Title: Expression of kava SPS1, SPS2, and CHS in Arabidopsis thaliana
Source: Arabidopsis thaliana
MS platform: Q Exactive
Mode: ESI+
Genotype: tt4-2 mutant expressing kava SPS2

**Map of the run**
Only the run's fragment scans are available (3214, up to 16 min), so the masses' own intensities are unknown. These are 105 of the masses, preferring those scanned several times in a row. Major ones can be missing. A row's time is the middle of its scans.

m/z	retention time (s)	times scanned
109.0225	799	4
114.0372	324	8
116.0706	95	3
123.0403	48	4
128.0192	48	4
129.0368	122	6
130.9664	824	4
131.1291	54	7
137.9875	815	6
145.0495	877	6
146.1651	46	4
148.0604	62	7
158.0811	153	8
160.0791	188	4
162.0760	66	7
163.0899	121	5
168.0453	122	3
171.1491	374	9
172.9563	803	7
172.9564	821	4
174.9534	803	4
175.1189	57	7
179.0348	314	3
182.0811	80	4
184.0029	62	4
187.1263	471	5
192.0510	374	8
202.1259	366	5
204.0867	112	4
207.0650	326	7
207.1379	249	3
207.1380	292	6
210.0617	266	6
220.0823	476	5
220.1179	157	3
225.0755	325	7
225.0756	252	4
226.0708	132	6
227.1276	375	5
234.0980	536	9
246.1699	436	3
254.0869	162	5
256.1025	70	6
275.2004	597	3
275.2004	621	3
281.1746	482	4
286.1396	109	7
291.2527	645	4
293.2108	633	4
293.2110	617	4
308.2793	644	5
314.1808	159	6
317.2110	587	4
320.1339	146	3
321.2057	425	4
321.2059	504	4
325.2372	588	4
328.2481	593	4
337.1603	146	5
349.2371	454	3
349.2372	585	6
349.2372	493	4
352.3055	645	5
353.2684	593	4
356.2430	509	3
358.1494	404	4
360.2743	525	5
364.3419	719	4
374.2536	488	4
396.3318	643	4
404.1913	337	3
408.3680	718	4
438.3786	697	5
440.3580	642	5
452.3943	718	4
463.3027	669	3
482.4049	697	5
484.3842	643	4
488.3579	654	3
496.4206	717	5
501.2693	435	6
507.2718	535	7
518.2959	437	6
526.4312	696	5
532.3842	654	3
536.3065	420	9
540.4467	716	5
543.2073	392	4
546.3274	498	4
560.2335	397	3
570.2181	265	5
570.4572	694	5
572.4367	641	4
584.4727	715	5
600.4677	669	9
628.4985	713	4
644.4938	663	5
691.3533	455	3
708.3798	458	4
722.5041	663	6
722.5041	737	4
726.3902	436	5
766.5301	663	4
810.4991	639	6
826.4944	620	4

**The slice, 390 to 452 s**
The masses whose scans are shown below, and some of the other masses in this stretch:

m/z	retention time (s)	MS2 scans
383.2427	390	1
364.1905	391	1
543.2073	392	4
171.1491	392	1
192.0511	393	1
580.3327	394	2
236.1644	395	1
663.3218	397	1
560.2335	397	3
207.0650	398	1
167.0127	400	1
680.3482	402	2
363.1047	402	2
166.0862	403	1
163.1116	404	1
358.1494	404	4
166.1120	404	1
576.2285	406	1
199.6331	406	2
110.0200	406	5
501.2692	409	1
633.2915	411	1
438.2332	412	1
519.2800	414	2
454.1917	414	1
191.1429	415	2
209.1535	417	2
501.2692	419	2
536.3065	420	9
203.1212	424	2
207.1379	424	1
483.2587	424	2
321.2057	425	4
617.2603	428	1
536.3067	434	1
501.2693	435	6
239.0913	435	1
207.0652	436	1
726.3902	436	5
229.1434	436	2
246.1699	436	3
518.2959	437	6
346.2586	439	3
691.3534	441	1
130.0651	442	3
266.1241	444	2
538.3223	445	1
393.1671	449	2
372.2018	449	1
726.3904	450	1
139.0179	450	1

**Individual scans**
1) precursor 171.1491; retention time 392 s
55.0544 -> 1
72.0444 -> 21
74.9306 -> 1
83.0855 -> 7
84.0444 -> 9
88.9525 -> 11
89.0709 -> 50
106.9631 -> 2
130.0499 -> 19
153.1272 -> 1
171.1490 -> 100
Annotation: [M+H]+ of C9H18N2O; best candidate, uncertain: 3-Cyclohexyl-1,1-dimethylurea, CN(C)C(=O)NC1CCCCC1.
Peak formulas, by exact mass: 72.0444: C3H6NO+ | 83.0855: C6H11+ | 84.0444: C4H6NO+ | 89.0709: C3H9N2O+ | 171.1490: C9H19N2O+ (precursor)
Chance of each structure for C9H18N2O [M+H]+: 3-Cyclohexyl-1,1-dimethylurea, CN(C)C(=O)NC1CCCCC1 (0.55) | other (0.45)

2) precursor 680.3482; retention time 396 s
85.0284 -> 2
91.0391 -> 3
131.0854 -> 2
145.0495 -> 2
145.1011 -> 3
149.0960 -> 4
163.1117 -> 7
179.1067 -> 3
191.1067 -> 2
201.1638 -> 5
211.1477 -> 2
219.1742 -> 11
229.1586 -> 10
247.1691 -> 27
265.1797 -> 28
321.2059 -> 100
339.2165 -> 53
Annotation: [M+NH4]+ of C31H50O15; a weak lead is CCC=CCC1C(=O)C=CC1CCCCCC(=O)OCC(O)COC1OC(COC2OC(CO)C(O)C(O)C2O)C(O)C(O)C1O or something close to it.
Peak formulas, by exact mass: 163.1117: C11H15O+ | 201.1638: C15H21+ | 219.1742: C15H23O+ | 229.1586: C16H21O+ | 247.1691: C16H23O2+ | 265.1797: C16H25O3+ | 321.2059: C19H29O4+ | 339.2165: C19H31O5+
Chance of each structure for C31H50O15 [M+NH4]+: CCC=CCC1C(=O)C=CC1CCCCCC(=O)OCC(O)COC1OC(COC2OC(CO)C(O)C(O)C2O)C(O)C(O)C1O (0.38) | other (0.62)

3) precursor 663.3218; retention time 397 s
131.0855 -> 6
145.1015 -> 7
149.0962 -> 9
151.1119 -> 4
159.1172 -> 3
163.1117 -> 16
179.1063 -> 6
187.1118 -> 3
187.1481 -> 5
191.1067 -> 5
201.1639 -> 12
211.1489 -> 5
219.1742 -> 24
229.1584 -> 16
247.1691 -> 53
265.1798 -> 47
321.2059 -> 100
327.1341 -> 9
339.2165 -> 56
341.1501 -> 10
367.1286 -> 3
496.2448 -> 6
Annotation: Appears at about the same time as scan 2, and the two masses fit one molecule, C31H50O15, as [M+NH4]+ there and [M+H]+ here. [M+H]+ of C31H50O15; a weak lead is CCC=CCC1C(=O)C=CC1CCCCCC(=O)OCC(O)COC1OC(COC2OC(CO)C(O)C(O)C2O)C(O)C(O)C1O or something close to it. Likely class: Fatty Acyls.
Peak formulas, by exact mass: 131.0855: C10H11+ | 145.1015: C11H13+ | 149.0962: C10H13O+ | 151.1119: C10H15O+ | 163.1117: C11H15O+ | 179.1063: C11H15O2+ | 187.1481: C14H19+ | 191.1067: C12H15O2+ | 201.1639: C15H21+ | 211.1489: C16H19+ | 219.1742: C15H23O+ | 229.1584: C16H21O+ | 247.1691: C16H23O2+ | 265.1798: C16H25O3+ | 321.2059: C19H29O4+ | 339.2165: C19H31O5+
Chance of each structure for C31H50O15 [M+H]+: CCC=CCC1C(=O)C=CC1CCCCCC(=O)OCC(O)COC1OC(COC2OC(CO)C(O)C(O)C2O)C(O)C(O)C1O (0.29) | other (0.71)

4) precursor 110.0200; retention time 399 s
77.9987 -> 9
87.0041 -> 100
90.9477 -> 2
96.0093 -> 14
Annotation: Reads as inorganic or metal-containing ion.

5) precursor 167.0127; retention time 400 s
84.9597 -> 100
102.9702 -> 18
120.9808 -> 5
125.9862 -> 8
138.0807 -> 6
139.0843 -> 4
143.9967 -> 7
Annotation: Reads as inorganic or metal-containing ion.

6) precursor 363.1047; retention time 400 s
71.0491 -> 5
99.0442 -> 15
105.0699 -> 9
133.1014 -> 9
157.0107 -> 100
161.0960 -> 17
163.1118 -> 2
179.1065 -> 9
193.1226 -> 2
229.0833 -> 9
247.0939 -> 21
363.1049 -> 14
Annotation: Likely formula C16H20O8 ([M+Na]+, ion C16H20NaO8+).
Peak formulas, by exact mass: 71.0491: C4H7O+ | 99.0442: C5H7O2+ | 105.0699: C8H9+ | 133.1014: C10H13+ | 157.0107: C4H6NaO5+ | 161.0960: C11H13O+ | 179.1065: C11H15O2+ | 229.0833: C12H14NaO3+ | 247.0939: C12H16NaO4+ | 363.1049: C16H20NaO8+ (precursor)

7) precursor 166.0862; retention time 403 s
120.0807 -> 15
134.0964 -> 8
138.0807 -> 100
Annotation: Composition C9H12NO2+; not identified further. Some main peaks are unassigned, so the spectrum may be mixed.

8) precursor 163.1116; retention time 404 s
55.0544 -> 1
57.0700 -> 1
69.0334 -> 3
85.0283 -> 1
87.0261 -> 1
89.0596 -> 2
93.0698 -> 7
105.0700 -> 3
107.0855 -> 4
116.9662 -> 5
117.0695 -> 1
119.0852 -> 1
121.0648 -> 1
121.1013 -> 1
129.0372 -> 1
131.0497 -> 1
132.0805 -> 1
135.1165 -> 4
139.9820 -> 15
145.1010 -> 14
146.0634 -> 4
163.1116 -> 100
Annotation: Composition C11H15O+; not identified further.
Peak formulas, by exact mass: 55.0544: C4H7+ | 57.0700: C4H9+ | 69.0334: C4H5O+ | 93.0698: C7H9+ | 105.0700: C8H9+ | 107.0855: C8H11+ | 117.0695: C9H9+ | 119.0852: C9H11+ | 121.0648: C8H9O+ | 121.1013: C9H13+ | 135.1165: C10H15+ | 145.1010: C11H13+ | 163.1116: C11H15O+ (precursor)

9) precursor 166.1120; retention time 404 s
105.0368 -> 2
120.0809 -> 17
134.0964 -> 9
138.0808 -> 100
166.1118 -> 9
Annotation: Losses from the precursor: C2H4 to 138.0808. Fragments with one fitting formula: 134.0964 C9H12N+, 120.0809 C8H10N+. Possible markers: 120.0809 (phenylalanine immonium).

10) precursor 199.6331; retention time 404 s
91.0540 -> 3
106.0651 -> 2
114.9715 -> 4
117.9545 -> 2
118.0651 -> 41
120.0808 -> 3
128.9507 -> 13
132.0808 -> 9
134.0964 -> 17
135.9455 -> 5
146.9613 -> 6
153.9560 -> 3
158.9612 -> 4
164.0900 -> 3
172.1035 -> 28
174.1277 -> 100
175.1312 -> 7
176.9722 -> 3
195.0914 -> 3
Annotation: Not annotated.

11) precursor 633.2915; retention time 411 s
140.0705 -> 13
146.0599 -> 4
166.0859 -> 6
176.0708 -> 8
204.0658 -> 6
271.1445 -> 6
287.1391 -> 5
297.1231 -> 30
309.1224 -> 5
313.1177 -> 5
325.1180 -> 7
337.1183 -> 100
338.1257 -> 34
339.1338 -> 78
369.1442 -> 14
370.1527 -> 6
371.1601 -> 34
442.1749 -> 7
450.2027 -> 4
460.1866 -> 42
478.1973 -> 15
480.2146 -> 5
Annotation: [M+H]+ of C34H40N4O8; best candidate, uncertain: C=CC1=C(C)C(Cc2[nH]c(C3c4[nH]c(CC5NC(=O)C(C)=C5CCO)c(C)c4C(=O)C3C(=O)OC)c(CCC(=O)O)c2C)NC1=O.
Peak formulas, by exact mass: 140.0705: C7H10NO2+ | 166.0859: C9H12NO2+ | 176.0708: C10H10NO2+ | 204.0658: C11H10NO3+ | 271.1445: C16H19N2O2+ | 287.1391: C16H19N2O3+ | 297.1231: C17H17N2O3+ | 313.1177: C17H17N2O4+ | 325.1180: C18H17N2O4+ | 337.1183: C19H17N2O4+ | 338.1257: C19H18N2O4+• | 339.1338: C19H19N2O4+ | 369.1442: C20H21N2O5+ | 371.1601: C20H23N2O5+ | 450.2027: C25H28N3O5+ | 460.1866: C26H26N3O5+ | 478.1973: C26H28N3O6+
Chance of each structure for C34H40N4O8 [M+H]+: C=CC1=C(C)C(Cc2[nH]c(C3c4[nH]c(CC5NC(=O)C(C)=C5CCO)c(C)c4C(=O)C3C(=O)OC)c(CCC(=O)O)c2C)NC1=O (0.66) | other (0.34)

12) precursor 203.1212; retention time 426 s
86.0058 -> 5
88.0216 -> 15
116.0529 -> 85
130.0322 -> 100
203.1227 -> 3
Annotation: Likely N,N-diethylmorpholine-4-carbothioamide, CCN(CC)C(=S)N1CCOCC1 (C9H18N2OS, [M+H]+). Likely class: Oxazinanes.
Peak formulas, by exact mass: 86.0058: C3H4NS+ | 88.0216: C3H6NS+ | 116.0529: C5H10NS+ | 130.0322: C5H8NOS+ | 203.1227: C9H19N2OS+ (precursor)
Chance of each structure for C9H18N2OS [M+H]+: N,N-diethylmorpholine-4-carbothioamide, CCN(CC)C(=S)N1CCOCC1 (0.72) | other (0.28)

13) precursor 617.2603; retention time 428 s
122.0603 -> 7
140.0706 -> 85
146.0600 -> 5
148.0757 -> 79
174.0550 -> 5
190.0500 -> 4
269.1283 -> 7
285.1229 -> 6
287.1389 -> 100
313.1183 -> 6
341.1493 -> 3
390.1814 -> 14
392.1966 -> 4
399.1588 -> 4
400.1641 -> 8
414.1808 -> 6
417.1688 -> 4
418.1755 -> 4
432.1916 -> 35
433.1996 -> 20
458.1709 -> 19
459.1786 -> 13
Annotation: Likely formula C33H36N4O8 ([M+H]+, ion C33H37N4O8+). Likely class: Tetrapyrroles and derivatives.
Peak formulas, by exact mass: 122.0603: C7H8NO+ | 140.0706: C7H10NO2+ | 146.0600: C9H8NO+ | 148.0757: C9H10NO+ | 174.0550: C10H8NO2+ | 269.1283: C16H17N2O2+ | 285.1229: C16H17N2O3+ | 287.1389: C16H19N2O3+ | 313.1183: C17H17N2O4+ | 390.1814: C23H24N3O3+ | 414.1808: C25H24N3O3+ | 432.1916: C25H26N3O4+ | 433.1996: C25H27N3O4+• | 458.1709: C26H24N3O5+ | 459.1786: C26H25N3O5+•

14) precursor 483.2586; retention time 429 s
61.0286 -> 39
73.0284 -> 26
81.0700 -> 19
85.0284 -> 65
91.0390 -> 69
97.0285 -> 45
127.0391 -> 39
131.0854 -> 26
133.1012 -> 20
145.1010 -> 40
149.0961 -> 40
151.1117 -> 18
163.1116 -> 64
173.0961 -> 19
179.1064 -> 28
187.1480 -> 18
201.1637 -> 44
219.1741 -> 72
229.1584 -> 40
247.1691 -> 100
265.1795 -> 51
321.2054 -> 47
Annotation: Best ion formula, uncertain: C25H39O9+.
Peak formulas, by exact mass: 61.0286: C2H5O2+ | 73.0284: C3H5O2+ | 81.0700: C6H9+ | 85.0284: C4H5O2+ | 91.0390: C3H7O3+ | 97.0285: C5H5O2+ | 127.0391: C6H7O3+ | 131.0854: C10H11+ | 133.1012: C10H13+ | 145.1010: C11H13+ | 149.0961: C10H13O+ | 151.1117: C10H15O+ | 163.1116: C11H15O+ | 173.0961: C12H13O+ | 179.1064: C11H15O2+ | 187.1480: C14H19+ | 201.1637: C15H21+ | 219.1741: C15H23O+ | 229.1584: C16H21O+ | 247.1691: C16H23O2+ | 265.1795: C16H25O3+ | 321.2054: C19H29O4+

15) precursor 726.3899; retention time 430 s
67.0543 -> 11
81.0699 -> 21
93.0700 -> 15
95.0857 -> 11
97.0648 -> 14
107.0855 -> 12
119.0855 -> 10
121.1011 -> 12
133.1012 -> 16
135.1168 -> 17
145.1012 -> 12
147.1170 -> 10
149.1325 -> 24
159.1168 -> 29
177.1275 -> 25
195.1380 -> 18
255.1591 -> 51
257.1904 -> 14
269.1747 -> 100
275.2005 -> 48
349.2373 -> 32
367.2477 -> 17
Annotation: Best ion formula, uncertain: C33H60NO16+.
Peak formulas, by exact mass: 67.0543: C5H7+ | 81.0699: C6H9+ | 93.0700: C7H9+ | 95.0857: C7H11+ | 97.0648: C6H9O+ | 107.0855: C8H11+ | 119.0855: C9H11+ | 121.1011: C9H13+ | 133.1012: C10H13+ | 135.1168: C10H15+ | 145.1012: C11H13+ | 147.1170: C11H15+ | 149.1325: C11H17+ | 159.1168: C12H15+ | 177.1275: C12H17O+ | 195.1380: C12H19O2+ | 255.1591: C14H23O4+ | 257.1904: C18H25O+ | 269.1747: C15H25O4+ | 275.2005: C18H27O2+ | 349.2373: C21H33O4+ | 367.2477: C21H35O5+

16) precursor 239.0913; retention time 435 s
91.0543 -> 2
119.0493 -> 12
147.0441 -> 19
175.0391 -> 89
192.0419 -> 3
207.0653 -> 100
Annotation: Likely Methyl sinapate, COC(=O)C=Cc1cc(OC)c(O)c(OC)c1 (C12H14O5, [M+H]+). Likely class: Cinnamic acids and derivatives.
Peak formulas, by exact mass: 119.0493: C8H7O+ | 147.0441: C9H7O2+ coumaroyl acylium | 175.0391: C10H7O3+ | 207.0653: C11H11O4+
Chance of each structure for C12H14O5 [M+H]+: Methyl sinapate, COC(=O)C=Cc1cc(OC)c(O)c(OC)c1 (0.75) | methyl 5-hydroxy-4-methoxy-2-(1-methoxyethenyl)benzoate, C=C(OC)c1cc(OC)c(O)cc1C(=O)OC (0.07) | other (0.18)

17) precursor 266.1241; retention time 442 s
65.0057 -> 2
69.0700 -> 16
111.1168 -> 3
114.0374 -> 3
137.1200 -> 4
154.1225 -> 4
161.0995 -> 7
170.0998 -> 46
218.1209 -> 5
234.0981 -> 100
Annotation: Best ion formula, uncertain: C11H24NO2S2+.
Peak formulas, by exact mass: 69.0700: C5H9+ | 161.0995: C8H17OS+ | 170.0998: C9H16NS+ | 218.1209: C10H20NO2S+ | 234.0981: C10H20NOS2+
Chance of each structure for C11H23NO2S2 [M+H]+: COC(=S)NCCCCCCCC[S+](C)[O-] (in silico) (0.15) | other (0.85)

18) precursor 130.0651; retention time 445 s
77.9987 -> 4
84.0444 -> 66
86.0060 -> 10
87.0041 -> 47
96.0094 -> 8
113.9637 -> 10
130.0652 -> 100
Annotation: Best ion formula, uncertain: C9H8N+. Some main peaks are unassigned, so the spectrum may be mixed.

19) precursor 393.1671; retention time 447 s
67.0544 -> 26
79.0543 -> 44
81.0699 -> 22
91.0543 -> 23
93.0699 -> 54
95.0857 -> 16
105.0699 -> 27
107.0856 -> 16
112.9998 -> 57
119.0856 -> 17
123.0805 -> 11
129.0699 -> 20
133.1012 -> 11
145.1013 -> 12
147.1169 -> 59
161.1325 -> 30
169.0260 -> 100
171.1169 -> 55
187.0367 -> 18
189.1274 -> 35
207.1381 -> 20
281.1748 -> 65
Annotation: Fragments with one fitting formula: 171.1169 C13H15+, 161.1325 C12H17+, 147.1169 C11H15+, 145.1013 C11H13+, 133.1012 C10H13+, 129.0699 C10H9+, 123.0805 C8H11O+, 119.0856 C9H11+, 107.0856 C8H11+, 105.0699 C8H9+, 95.0857 C7H11+, 93.0699 C7H9+, 91.0543 C7H7+, 81.0699 C6H9+, 79.0543 C6H7+, 67.0544 C5H7+. Possible markers: 91.0543 (benzyl or tropylium). Tentative formulas, best first: C17H30O8P+ 0.46; C22H26NaO5+ 0.16.

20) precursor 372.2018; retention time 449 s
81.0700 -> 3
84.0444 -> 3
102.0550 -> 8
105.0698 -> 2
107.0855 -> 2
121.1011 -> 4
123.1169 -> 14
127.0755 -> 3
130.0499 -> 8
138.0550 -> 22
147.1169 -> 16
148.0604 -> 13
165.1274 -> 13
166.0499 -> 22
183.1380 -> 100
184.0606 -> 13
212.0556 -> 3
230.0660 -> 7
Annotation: Likely formula C18H29NO7 ([M+H]+, ion C18H30NO7+).
Peak formulas, by exact mass: 102.0550: C4H8NO2+ | 123.1169: C9H15+ | 130.0499: C5H8NO3+ | 138.0550: C7H8NO2+ | 147.1169: C11H15+ | 148.0604: C5H10NO4+ | 165.1274: C11H17O+ | 166.0499: C8H8NO3+ | 183.1380: C11H19O2+ | 184.0606: C8H10NO4+ | 230.0660: C9H12NO6+

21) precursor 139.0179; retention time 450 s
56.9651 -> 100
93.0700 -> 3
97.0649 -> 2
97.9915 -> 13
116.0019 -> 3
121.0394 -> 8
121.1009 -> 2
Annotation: Reads as calcium adduct ion (CaC4H7N2O+).

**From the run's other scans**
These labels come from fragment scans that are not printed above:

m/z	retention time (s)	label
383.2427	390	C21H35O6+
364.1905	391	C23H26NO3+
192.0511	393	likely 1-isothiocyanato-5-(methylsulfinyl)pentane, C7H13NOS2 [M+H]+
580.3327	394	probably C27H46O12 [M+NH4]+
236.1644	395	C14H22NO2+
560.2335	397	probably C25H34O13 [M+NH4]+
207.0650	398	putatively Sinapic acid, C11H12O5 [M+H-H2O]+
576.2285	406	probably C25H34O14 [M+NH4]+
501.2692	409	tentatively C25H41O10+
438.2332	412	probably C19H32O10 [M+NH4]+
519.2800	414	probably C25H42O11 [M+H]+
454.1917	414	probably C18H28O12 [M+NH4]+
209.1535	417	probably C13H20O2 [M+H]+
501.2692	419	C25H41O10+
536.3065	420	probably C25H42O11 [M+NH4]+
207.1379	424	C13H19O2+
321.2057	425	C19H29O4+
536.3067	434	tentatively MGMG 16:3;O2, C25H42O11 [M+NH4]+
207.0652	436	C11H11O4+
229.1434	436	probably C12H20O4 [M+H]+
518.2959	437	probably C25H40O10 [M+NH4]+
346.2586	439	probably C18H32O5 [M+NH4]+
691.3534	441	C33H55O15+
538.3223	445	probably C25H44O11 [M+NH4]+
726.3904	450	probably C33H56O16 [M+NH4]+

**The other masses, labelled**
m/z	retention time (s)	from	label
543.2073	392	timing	probably [M+H]+ of the molecule that gives 560.2335 (C25H34O13)
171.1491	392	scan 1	tentatively 3-Cyclohexyl-1,1-dimethylurea, C9H18N2O [M+H]+
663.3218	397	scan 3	tentatively CCC=CCC1C(=O)C=CC1CCCCCC(=O)OCC(O)COC1OC(COC2OC(CO)C(O)C(O)C2O)C(O)C(O)C1O or an isomer, C31H50O15 [M+H]+
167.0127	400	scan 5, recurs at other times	probably an inorganic or metal-containing ion (perhaps background, or a peak's tail)
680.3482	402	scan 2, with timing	probably [M+NH4]+ of the molecule that gives 663.3218 (C31H50O15)
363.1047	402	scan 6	probably C16H20O8 [M+Na]+
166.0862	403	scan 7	probably C9H12NO2+ (the spectrum may be mixed)
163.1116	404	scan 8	C11H15O+
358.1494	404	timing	probably [M+NH4]+ of the molecule that gives 363.1047 (C16H20O8)
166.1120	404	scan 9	unassigned
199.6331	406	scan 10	unassigned
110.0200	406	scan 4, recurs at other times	probably an inorganic or metal-containing ion (perhaps background, or a peak's tail)
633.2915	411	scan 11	tentatively C=CC1=C(C)C(Cc2[nH]c(C3c4[nH]c(CC5NC(=O)C(C)=C5CCO)c(C)c4C(=O)C3C(=O)OC)c(CCC(=O)O)c2C)NC1=O, C34H40N4O8 [M+H]+
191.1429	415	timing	probably [M+H-H2O]+ of the molecule that gives 209.1535 (C13H20O2)
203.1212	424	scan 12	likely N,N-diethylmorpholine-4-carbothioamide, C9H18N2OS [M+H]+, usually a lab contaminant
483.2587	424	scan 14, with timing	probably [M+H-2H2O]+ of the molecule that gives 536.3065 (C25H42O11)
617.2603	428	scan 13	probably C33H36N4O8 [M+H]+
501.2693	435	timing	probably [M+H-H2O]+ of the molecule that gives 536.3067 (tentatively MGMG 16:3;O2)
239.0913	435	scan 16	likely Methyl sinapate, C12H14O5 [M+H]+
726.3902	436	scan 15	tentatively C33H60NO16+
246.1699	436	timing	probably [M+NH4]+ of the molecule that gives 229.1434 (C12H20O4)
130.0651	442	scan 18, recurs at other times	tentatively C9H8N+ (the spectrum may be mixed) (perhaps background, or a peak's tail)
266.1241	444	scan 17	tentatively C11H24NO2S2+
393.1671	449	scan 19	unassigned
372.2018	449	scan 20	probably C18H29NO7 [M+H]+
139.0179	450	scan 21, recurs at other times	probably a calcium adduct ion (perhaps background, or a peak's tail)

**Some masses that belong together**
- At 397 s, 2 masses probably come from one molecule, tentatively CCC=CCC1C(=O)C=CC1CCCCCC(=O)OCC(O)COC1OC(COC2OC(CO)C(O)C(O)C2O)C(O)C(O)C1O or an isomer (C31H50O15): 663.3218 [M+H]+ and 680.3482 [M+NH4]+.
- At 397 s, 2 masses probably come from one molecule, C25H34O13: 560.2335 [M+NH4]+ and 543.2073 [M+H]+.
- At 402 s, 2 masses probably come from one molecule, C16H20O8: 363.1047 [M+Na]+ and 358.1494 [M+NH4]+.
- At 417 s, 2 masses probably come from one molecule, C13H20O2: 209.1535 [M+H]+ and 191.1429 [M+H-H2O]+.
- At 420 s, 2 masses probably come from one molecule, C25H42O11: 536.3065 [M+NH4]+ and 483.2587 [M+H-2H2O]+.
- At 434 s, 2 masses probably come from one molecule, tentatively MGMG 16:3;O2 (C25H42O11): 536.3067 [M+NH4]+ and 501.2693 [M+H-H2O]+.
- At 436 s, 2 masses probably come from one molecule, C12H20O4: 229.1434 [M+H]+ and 246.1699 [M+NH4]+.